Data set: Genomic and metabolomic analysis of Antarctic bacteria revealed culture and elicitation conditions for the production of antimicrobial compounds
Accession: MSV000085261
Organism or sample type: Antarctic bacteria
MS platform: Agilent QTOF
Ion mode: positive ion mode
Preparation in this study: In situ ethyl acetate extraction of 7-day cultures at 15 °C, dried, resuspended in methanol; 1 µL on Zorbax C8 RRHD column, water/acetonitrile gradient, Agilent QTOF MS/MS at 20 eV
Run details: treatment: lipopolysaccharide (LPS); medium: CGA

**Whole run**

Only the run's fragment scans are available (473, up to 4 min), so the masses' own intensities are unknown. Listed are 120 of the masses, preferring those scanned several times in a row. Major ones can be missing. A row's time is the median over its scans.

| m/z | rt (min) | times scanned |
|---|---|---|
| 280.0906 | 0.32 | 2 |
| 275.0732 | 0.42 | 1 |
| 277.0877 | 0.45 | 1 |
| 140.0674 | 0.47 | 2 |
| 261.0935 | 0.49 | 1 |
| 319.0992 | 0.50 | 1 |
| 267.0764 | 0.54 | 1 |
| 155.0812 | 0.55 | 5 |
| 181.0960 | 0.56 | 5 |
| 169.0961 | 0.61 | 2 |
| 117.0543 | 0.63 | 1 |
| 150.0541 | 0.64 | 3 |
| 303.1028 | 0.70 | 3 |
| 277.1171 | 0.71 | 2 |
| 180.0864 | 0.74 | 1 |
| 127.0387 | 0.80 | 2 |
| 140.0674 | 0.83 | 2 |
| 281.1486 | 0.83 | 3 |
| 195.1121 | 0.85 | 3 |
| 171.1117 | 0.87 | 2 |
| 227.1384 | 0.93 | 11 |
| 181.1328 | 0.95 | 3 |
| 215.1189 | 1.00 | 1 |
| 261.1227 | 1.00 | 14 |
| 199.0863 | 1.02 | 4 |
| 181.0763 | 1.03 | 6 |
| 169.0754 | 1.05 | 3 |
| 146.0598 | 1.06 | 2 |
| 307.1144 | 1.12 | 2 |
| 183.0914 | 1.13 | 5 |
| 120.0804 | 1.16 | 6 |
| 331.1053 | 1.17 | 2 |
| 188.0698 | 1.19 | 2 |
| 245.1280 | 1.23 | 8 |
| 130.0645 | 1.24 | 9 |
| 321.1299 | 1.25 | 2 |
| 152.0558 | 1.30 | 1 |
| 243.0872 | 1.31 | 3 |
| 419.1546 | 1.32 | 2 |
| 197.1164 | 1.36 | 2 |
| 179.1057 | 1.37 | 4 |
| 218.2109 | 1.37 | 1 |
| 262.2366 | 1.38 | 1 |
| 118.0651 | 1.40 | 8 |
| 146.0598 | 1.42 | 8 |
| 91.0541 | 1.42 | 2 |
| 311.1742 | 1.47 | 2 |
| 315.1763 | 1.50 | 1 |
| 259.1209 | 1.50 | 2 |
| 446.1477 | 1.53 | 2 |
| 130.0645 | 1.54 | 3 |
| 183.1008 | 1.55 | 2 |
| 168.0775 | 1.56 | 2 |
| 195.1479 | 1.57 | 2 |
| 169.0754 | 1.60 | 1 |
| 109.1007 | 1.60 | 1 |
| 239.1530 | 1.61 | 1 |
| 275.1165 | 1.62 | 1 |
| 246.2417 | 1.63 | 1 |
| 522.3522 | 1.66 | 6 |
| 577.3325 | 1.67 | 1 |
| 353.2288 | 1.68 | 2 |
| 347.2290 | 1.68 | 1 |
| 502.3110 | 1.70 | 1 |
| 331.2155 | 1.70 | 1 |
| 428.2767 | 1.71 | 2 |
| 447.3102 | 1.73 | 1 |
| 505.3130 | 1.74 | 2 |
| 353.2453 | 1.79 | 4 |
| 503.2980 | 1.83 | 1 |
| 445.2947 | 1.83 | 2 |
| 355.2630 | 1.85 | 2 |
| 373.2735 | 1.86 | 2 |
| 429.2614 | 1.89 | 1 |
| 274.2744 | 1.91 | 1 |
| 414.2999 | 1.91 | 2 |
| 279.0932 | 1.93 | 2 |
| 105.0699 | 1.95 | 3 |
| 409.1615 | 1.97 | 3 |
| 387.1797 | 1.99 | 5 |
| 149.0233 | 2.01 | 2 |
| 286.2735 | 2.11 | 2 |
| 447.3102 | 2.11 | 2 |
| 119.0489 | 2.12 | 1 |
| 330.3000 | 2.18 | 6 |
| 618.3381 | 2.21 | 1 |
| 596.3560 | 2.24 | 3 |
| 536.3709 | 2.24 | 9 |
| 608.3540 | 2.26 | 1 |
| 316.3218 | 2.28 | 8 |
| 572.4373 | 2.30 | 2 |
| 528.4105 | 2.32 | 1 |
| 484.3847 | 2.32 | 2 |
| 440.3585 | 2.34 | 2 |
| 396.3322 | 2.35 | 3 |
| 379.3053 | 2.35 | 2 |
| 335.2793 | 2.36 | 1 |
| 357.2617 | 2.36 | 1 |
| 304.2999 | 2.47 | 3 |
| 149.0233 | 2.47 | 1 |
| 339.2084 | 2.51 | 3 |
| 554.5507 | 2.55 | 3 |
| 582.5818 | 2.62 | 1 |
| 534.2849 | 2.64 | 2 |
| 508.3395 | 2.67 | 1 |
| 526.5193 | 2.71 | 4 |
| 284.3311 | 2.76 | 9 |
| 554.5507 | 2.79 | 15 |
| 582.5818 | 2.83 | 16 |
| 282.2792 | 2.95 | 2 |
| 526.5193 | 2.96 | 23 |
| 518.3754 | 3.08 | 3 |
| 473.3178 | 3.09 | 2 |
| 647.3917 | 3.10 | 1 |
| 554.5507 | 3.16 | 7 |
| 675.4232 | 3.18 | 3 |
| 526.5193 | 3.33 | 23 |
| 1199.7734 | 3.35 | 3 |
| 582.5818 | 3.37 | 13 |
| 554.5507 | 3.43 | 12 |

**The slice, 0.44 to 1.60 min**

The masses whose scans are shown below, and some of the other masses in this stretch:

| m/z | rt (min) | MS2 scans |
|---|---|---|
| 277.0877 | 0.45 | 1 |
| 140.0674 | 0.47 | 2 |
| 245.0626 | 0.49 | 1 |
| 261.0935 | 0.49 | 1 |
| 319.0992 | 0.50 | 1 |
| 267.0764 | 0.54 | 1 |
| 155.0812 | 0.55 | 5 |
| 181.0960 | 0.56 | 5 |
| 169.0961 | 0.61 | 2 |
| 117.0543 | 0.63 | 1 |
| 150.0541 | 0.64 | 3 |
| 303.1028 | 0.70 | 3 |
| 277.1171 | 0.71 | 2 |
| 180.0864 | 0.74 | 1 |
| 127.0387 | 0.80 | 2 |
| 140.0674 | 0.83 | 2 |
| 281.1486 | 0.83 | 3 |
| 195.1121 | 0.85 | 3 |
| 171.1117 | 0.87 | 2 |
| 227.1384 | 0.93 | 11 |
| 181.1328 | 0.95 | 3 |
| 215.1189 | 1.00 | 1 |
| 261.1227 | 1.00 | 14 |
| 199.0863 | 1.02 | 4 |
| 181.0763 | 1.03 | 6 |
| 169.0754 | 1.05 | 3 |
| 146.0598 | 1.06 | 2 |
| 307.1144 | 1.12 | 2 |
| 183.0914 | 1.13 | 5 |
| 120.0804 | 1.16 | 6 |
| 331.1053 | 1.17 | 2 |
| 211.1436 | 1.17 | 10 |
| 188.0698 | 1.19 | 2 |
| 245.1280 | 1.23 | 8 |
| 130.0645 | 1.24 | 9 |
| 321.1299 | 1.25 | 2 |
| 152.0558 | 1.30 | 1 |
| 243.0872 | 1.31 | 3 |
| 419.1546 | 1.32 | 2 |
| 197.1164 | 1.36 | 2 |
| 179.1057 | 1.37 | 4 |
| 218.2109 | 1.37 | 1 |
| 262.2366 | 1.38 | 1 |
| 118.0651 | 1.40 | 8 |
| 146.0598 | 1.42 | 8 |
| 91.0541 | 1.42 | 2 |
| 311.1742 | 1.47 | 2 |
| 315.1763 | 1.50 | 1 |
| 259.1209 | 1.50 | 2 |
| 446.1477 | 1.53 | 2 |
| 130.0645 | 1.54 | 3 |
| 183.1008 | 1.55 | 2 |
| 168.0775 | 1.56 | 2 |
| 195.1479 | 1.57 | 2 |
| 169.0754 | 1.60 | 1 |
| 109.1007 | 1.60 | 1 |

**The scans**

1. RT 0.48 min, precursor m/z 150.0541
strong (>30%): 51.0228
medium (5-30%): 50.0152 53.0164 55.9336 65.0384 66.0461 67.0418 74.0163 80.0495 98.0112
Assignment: Composition C8H8NO2+; not identified further. Estimated probability 0.99.
Fragment ions: m/z 51.0228 C4H3+ | m/z 65.0384 C5H5+ | m/z 80.0495 C5H6N+

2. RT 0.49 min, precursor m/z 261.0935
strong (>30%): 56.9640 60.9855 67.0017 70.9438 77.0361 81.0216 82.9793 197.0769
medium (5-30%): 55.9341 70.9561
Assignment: Losses from the precursor: CH2O2 + H2O to 197.0769. No confident formula. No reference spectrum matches.

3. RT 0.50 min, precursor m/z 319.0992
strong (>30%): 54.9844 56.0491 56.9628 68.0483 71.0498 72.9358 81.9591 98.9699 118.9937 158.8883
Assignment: Low-mass fragments fit 56.0491 C3H6N+. No confident formula. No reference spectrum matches.

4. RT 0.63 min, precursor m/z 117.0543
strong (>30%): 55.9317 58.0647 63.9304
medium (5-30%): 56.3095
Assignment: Best ion formula, uncertain: C5H9O3+. Much of the strong signal is not assigned to this ion.

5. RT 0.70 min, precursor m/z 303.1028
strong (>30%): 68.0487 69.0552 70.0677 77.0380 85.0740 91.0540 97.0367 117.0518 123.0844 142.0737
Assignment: Low-mass fragments fit 91.0540 C7H7+. Often a marker: 91.0540 (benzyl or tropylium); isomers are possible. No confident formula. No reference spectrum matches.

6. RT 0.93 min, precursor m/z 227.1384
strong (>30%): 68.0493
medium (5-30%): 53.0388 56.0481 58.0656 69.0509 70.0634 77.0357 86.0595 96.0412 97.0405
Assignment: C11H19N2O3+; most likely C11H18N2O3 as [M+H]+. No structure assigned. Estimated probability 0.92.
Fragment ions: m/z 53.0388 C4H5+ | m/z 56.0481 C3H6N+ | m/z 58.0656 C3H8N+ | m/z 68.0493 C4H6N+ | m/z 70.0634 C4H8N+ | m/z 86.0595 C4H8NO+ | m/z 97.0405 C4H5N2O+
Chance of each structure for C11H18N2O3 [M+H]+: 10% CC(C)CC1NC(=O)C2C(O)CCN2C1=O | 9% cyclo(L-Leu-L-4-Hyp), CC(C)CC1NC(=O)C2CC(O)CN2C1=O | 6% CCC(C)C1NC(=O)C2C(O)CCN2C1=O | 4% CCC(C)C1NC(=O)C2CC(O)CN2C1=O | 71% not listed

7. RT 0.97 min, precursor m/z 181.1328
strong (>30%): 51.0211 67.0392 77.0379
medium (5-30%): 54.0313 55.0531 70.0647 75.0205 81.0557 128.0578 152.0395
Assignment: C10H17N2O+; most likely C10H16N2O as [M+H]+. No structure assigned. Estimated probability 0.92.
Fragment ions: m/z 51.0211 C4H3+ | m/z 55.0531 C4H7+ | m/z 70.0647 C4H8N+ | m/z 77.0379 C6H5+
Chance of each structure for C10H16N2O [M+H]+: 19% Rilmenidine, C1COC(NC(C2CC2)C2CC2)=N1 | 81% not listed

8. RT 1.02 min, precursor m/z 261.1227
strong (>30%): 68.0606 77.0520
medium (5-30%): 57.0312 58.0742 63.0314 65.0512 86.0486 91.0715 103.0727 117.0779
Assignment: Composition C14H17N2O3+; not identified further. This scan alone may not settle the call. Much of the strong signal is not assigned to this ion.

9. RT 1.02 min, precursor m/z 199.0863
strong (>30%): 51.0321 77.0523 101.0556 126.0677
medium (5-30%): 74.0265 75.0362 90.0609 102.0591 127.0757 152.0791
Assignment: Composition C12H11N2O+; not identified further. This scan alone may not settle the call. Much of the strong signal is not assigned to this ion.

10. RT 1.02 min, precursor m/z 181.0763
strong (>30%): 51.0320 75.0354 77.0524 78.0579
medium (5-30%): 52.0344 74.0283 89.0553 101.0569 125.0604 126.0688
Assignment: Composition C12H9N2+; not identified further. This scan alone may not settle the call. Much of the strong signal is not assigned to this ion.

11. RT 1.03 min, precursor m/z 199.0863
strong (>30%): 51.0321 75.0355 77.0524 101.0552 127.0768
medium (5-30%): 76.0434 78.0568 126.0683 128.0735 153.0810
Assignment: Composition C12H11N2O+; not identified further. This scan alone may not settle the call. Much of the strong signal is not assigned to this ion.

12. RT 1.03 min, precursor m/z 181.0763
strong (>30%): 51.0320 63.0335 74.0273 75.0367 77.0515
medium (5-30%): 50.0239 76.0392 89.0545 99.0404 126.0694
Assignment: Composition C12H9N2+; not identified further. This scan alone may not settle the call. Much of the strong signal is not assigned to this ion.

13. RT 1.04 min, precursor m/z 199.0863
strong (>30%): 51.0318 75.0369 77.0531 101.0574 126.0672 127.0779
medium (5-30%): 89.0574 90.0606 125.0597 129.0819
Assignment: Composition C12H11N2O+; not identified further. This scan alone may not settle the call. Much of the strong signal is not assigned to this ion.

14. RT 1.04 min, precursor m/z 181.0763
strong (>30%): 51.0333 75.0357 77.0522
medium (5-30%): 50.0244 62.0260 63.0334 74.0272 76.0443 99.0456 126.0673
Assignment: Composition C12H9N2+; not identified further. This scan alone may not settle the call. Much of the strong signal is not assigned to this ion.

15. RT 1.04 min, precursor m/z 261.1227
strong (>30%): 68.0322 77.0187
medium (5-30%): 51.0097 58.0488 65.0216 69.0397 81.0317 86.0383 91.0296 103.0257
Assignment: Composition C14H17N2O3+; not identified further. This scan alone may not settle the call. Much of the strong signal is not assigned to this ion.

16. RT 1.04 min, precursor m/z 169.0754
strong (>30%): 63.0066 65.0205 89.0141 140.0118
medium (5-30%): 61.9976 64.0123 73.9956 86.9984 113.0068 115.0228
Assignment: Composition C11H9N2+; not identified further. This scan alone may not settle the call. Much of the strong signal is not assigned to this ion.

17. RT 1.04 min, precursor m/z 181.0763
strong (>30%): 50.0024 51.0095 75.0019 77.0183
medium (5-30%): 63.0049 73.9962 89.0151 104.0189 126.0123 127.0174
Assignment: Composition C12H9N2+; not identified further. This scan alone may not settle the call. Much of the strong signal is not assigned to this ion.

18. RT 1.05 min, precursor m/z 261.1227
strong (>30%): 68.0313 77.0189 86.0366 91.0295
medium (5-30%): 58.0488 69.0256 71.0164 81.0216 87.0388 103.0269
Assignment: Best ion formula, uncertain: C14H17N2O3+. This scan alone may not settle the call. Much of the strong signal is not assigned to this ion.

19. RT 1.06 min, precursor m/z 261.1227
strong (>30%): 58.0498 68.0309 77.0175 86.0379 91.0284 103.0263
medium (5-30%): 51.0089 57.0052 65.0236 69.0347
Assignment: Best ion formula, uncertain: C14H17N2O3+. This scan alone may not settle the call. Much of the strong signal is not assigned to this ion.

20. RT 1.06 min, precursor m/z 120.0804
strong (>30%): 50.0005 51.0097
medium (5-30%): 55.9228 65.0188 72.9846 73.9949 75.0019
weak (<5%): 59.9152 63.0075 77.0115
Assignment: Composition C8H10N+; not identified further. This scan alone may not settle the call. Much of the strong signal is not assigned to this ion.

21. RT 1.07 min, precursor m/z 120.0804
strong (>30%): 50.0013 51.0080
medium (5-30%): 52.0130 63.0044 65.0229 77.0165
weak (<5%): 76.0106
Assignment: Composition C8H10N+; not identified further. This scan alone may not settle the call. Much of the strong signal is not assigned to this ion.

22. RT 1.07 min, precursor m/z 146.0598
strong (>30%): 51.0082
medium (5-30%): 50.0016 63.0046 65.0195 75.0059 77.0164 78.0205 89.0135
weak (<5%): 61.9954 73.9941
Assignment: Best ion formula, uncertain: C9H8NO+. Much of the strong signal is not assigned to this ion.

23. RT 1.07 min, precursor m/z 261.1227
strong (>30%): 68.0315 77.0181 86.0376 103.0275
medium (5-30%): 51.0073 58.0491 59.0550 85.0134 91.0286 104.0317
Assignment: Best ion formula, uncertain: C14H17N2O3+. This scan alone may not settle the call. Much of the strong signal is not assigned to this ion.

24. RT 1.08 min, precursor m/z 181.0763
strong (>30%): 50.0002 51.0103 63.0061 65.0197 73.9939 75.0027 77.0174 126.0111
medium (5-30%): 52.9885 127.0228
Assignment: Composition C12H9N2+; not identified further. This scan alone may not settle the call. Much of the strong signal is not assigned to this ion.

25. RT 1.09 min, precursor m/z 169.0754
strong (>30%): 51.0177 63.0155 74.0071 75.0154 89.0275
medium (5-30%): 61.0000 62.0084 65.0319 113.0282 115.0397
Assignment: Composition C11H9N2+; not identified further. This scan alone may not settle the call. Much of the strong signal is not assigned to this ion.

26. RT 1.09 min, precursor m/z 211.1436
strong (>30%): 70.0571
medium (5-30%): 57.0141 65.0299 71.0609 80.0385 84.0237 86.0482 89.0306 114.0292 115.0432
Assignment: Best ion formula, uncertain: C11H19N2O2+. This scan alone may not settle the call. Much of the strong signal is not assigned to this ion.

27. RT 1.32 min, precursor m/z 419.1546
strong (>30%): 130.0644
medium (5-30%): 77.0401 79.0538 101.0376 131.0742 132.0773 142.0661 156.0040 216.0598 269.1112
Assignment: Tentative formulas, best first: C19H23N4O7+, score 0.13. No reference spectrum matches.

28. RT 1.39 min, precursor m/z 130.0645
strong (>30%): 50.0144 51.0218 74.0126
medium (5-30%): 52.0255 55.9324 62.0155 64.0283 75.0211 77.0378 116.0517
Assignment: Composition C9H8N+; not identified further. Estimated probability 0.99. Likely class: Quinolines and derivatives.
Fragment ions: m/z 51.0218 C4H3+ | m/z 77.0378 C6H5+

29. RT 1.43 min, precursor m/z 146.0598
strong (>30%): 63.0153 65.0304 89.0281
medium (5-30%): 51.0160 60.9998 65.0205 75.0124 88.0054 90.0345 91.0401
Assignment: Composition C9H8NO+; not identified further. This scan alone may not settle the call. Much of the strong signal is not assigned to this ion.

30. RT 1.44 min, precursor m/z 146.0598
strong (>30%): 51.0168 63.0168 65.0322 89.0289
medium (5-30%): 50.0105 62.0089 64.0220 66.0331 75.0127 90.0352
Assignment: Composition C9H8NO+; not identified further. This scan alone may not settle the call. Much of the strong signal is not assigned to this ion.

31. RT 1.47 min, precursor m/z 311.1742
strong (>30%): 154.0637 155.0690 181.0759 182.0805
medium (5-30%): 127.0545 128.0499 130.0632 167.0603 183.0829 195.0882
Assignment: C19H23N2O2+; most likely C19H22N2O2 as [M+H]+. No structure assigned. Estimated probability 0.76.
Fragment ions: m/z 127.0545 C10H7+ | m/z 128.0499 C9H6N+ | m/z 130.0632 C9H8N+ | m/z 154.0637 C11H8N+ | m/z 167.0603 C11H7N2+ | m/z 181.0759 C12H9N2+
Chance of each structure for C19H22N2O2 [M+H]+: 8% O=C(O)CCCCCCCc1nccc2c1[nH]c1ccccc12 (in silico) | 6% CC(C)(O)C1CCC(Cc2nccc3c2[nH]c2ccccc23)O1 | 6% n-pentyl beta-carboline-1-propionate, CCCCCOC(=O)CCc1nccc2c1[nH]c1ccccc12 | 80% not listed

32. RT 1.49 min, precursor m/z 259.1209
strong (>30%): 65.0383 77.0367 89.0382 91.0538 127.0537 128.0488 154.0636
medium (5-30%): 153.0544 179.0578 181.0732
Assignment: C18H15N2+; most likely C18H14N2 as [M+H]+. No structure assigned. Estimated probability 0.95.
Fragment ions: m/z 65.0383 C5H5+ | m/z 77.0367 C6H5+ | m/z 89.0382 C7H5+ | m/z 91.0538 C7H7+ | m/z 127.0537 C10H7+ | m/z 128.0488 C9H6N+ | m/z 154.0636 C11H8N+
Chance of each structure for C18H14N2 [M+H]+: 9% 1-benzyl-9H-pyrido[3,4-b]indole, c1ccc(Cc2nccc3c2[nH]c2ccccc23)cc1 | 4% Marinoquinoline C, c1ccc(Cc2nc3ccccc3c3cc[nH]c23)cc1 | 87% not listed

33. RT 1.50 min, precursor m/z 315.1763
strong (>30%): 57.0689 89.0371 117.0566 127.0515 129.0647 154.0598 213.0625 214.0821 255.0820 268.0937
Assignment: Low-mass fragments fit 57.0689 C4H9+. No confident formula. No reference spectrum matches.

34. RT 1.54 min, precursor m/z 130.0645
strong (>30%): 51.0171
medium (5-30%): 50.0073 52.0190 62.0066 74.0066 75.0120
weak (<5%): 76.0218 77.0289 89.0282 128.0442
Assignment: Best ion formula, uncertain: C9H8N+. Much of the strong signal is not assigned to this ion.

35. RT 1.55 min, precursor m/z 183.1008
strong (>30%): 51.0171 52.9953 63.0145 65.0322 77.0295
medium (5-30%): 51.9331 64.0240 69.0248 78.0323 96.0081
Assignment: Best ion formula, uncertain: C10H15O3+. This scan alone may not settle the call. Much of the strong signal is not assigned to this ion.

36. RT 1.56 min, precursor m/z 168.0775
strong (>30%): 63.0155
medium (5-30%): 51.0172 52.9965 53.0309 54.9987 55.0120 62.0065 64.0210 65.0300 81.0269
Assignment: Best ion formula, uncertain: C7H10N3O2+. This scan alone may not settle the call. Much of the strong signal is not assigned to this ion.

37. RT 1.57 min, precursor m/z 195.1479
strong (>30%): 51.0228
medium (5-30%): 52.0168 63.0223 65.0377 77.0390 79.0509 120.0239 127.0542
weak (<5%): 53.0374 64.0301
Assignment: Best ion formula, uncertain: C11H19N2O+. Estimated probability 0.68.
Fragment ions: m/z 51.0228 C4H3+ | m/z 52.0168 C3H2N+ | m/z 63.0223 C5H3+ | m/z 65.0377 C5H5+ | m/z 77.0390 C6H5+

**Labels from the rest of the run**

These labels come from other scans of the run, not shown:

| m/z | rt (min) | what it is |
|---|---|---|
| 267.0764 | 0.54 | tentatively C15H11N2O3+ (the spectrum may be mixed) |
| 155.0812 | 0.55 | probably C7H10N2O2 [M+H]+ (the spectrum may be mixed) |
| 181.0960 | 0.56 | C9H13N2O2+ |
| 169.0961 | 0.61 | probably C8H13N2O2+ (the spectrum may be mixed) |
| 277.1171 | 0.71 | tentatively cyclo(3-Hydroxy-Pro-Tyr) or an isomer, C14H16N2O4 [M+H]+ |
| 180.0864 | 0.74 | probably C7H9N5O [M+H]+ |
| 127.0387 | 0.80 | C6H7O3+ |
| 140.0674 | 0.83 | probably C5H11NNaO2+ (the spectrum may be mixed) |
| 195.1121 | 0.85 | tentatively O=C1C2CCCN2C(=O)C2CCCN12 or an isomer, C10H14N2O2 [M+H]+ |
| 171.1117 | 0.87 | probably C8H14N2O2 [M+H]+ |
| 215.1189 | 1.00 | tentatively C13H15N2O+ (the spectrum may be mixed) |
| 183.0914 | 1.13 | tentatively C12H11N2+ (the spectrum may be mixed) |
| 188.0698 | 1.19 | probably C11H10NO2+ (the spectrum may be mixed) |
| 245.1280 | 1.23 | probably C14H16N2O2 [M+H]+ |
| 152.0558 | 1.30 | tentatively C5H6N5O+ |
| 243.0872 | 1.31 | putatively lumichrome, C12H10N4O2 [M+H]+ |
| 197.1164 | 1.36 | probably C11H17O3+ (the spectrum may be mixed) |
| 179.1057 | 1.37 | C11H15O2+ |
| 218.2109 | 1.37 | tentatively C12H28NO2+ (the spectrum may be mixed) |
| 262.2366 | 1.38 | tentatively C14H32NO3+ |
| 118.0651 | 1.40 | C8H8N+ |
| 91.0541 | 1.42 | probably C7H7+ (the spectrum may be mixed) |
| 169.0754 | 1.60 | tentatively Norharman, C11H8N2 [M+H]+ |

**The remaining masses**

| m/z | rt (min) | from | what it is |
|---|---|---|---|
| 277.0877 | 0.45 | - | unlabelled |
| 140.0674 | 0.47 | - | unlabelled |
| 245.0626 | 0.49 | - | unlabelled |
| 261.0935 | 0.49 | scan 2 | unlabelled |
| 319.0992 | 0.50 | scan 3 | unlabelled |
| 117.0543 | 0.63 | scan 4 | tentatively C5H9O3+ (the spectrum may be mixed) |
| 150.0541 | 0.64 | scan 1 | C8H8NO2+ |
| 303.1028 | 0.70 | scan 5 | unlabelled |
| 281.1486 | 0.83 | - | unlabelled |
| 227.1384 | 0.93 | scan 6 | probably C11H18N2O3 [M+H]+ |
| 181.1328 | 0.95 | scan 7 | probably C10H16N2O [M+H]+ |
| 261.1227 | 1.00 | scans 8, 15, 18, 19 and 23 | probably C14H17N2O3+ (the spectrum may be mixed) |
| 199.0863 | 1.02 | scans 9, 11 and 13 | probably C12H11N2O+ (the spectrum may be mixed) |
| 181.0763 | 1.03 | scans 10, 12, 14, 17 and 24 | probably C12H9N2+ (the spectrum may be mixed) |
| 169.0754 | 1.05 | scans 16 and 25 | probably C11H9N2+ (the spectrum may be mixed) |
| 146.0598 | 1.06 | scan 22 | tentatively C9H8NO+ (the spectrum may be mixed) |
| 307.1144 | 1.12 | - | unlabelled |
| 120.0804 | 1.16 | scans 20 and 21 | probably C8H10N+ (the spectrum may be mixed) |
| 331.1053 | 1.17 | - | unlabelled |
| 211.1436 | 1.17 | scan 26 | tentatively C11H19N2O2+ (the spectrum may be mixed) |
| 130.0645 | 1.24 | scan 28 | C9H8N+ |
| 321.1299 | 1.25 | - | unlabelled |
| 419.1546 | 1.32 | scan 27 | unlabelled |
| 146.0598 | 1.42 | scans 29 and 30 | probably C9H8NO+ (the spectrum may be mixed) |
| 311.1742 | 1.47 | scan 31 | probably C19H22N2O2 [M+H]+ |
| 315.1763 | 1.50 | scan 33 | unlabelled |
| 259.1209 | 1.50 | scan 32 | probably C18H14N2 [M+H]+ |
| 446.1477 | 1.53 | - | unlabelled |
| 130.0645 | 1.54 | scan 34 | tentatively C9H8N+ (the spectrum may be mixed) |
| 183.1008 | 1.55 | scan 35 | tentatively C10H15O3+ (the spectrum may be mixed) |
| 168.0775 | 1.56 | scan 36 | tentatively C7H10N3O2+ (the spectrum may be mixed) |
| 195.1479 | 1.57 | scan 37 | tentatively C11H19N2O+ |
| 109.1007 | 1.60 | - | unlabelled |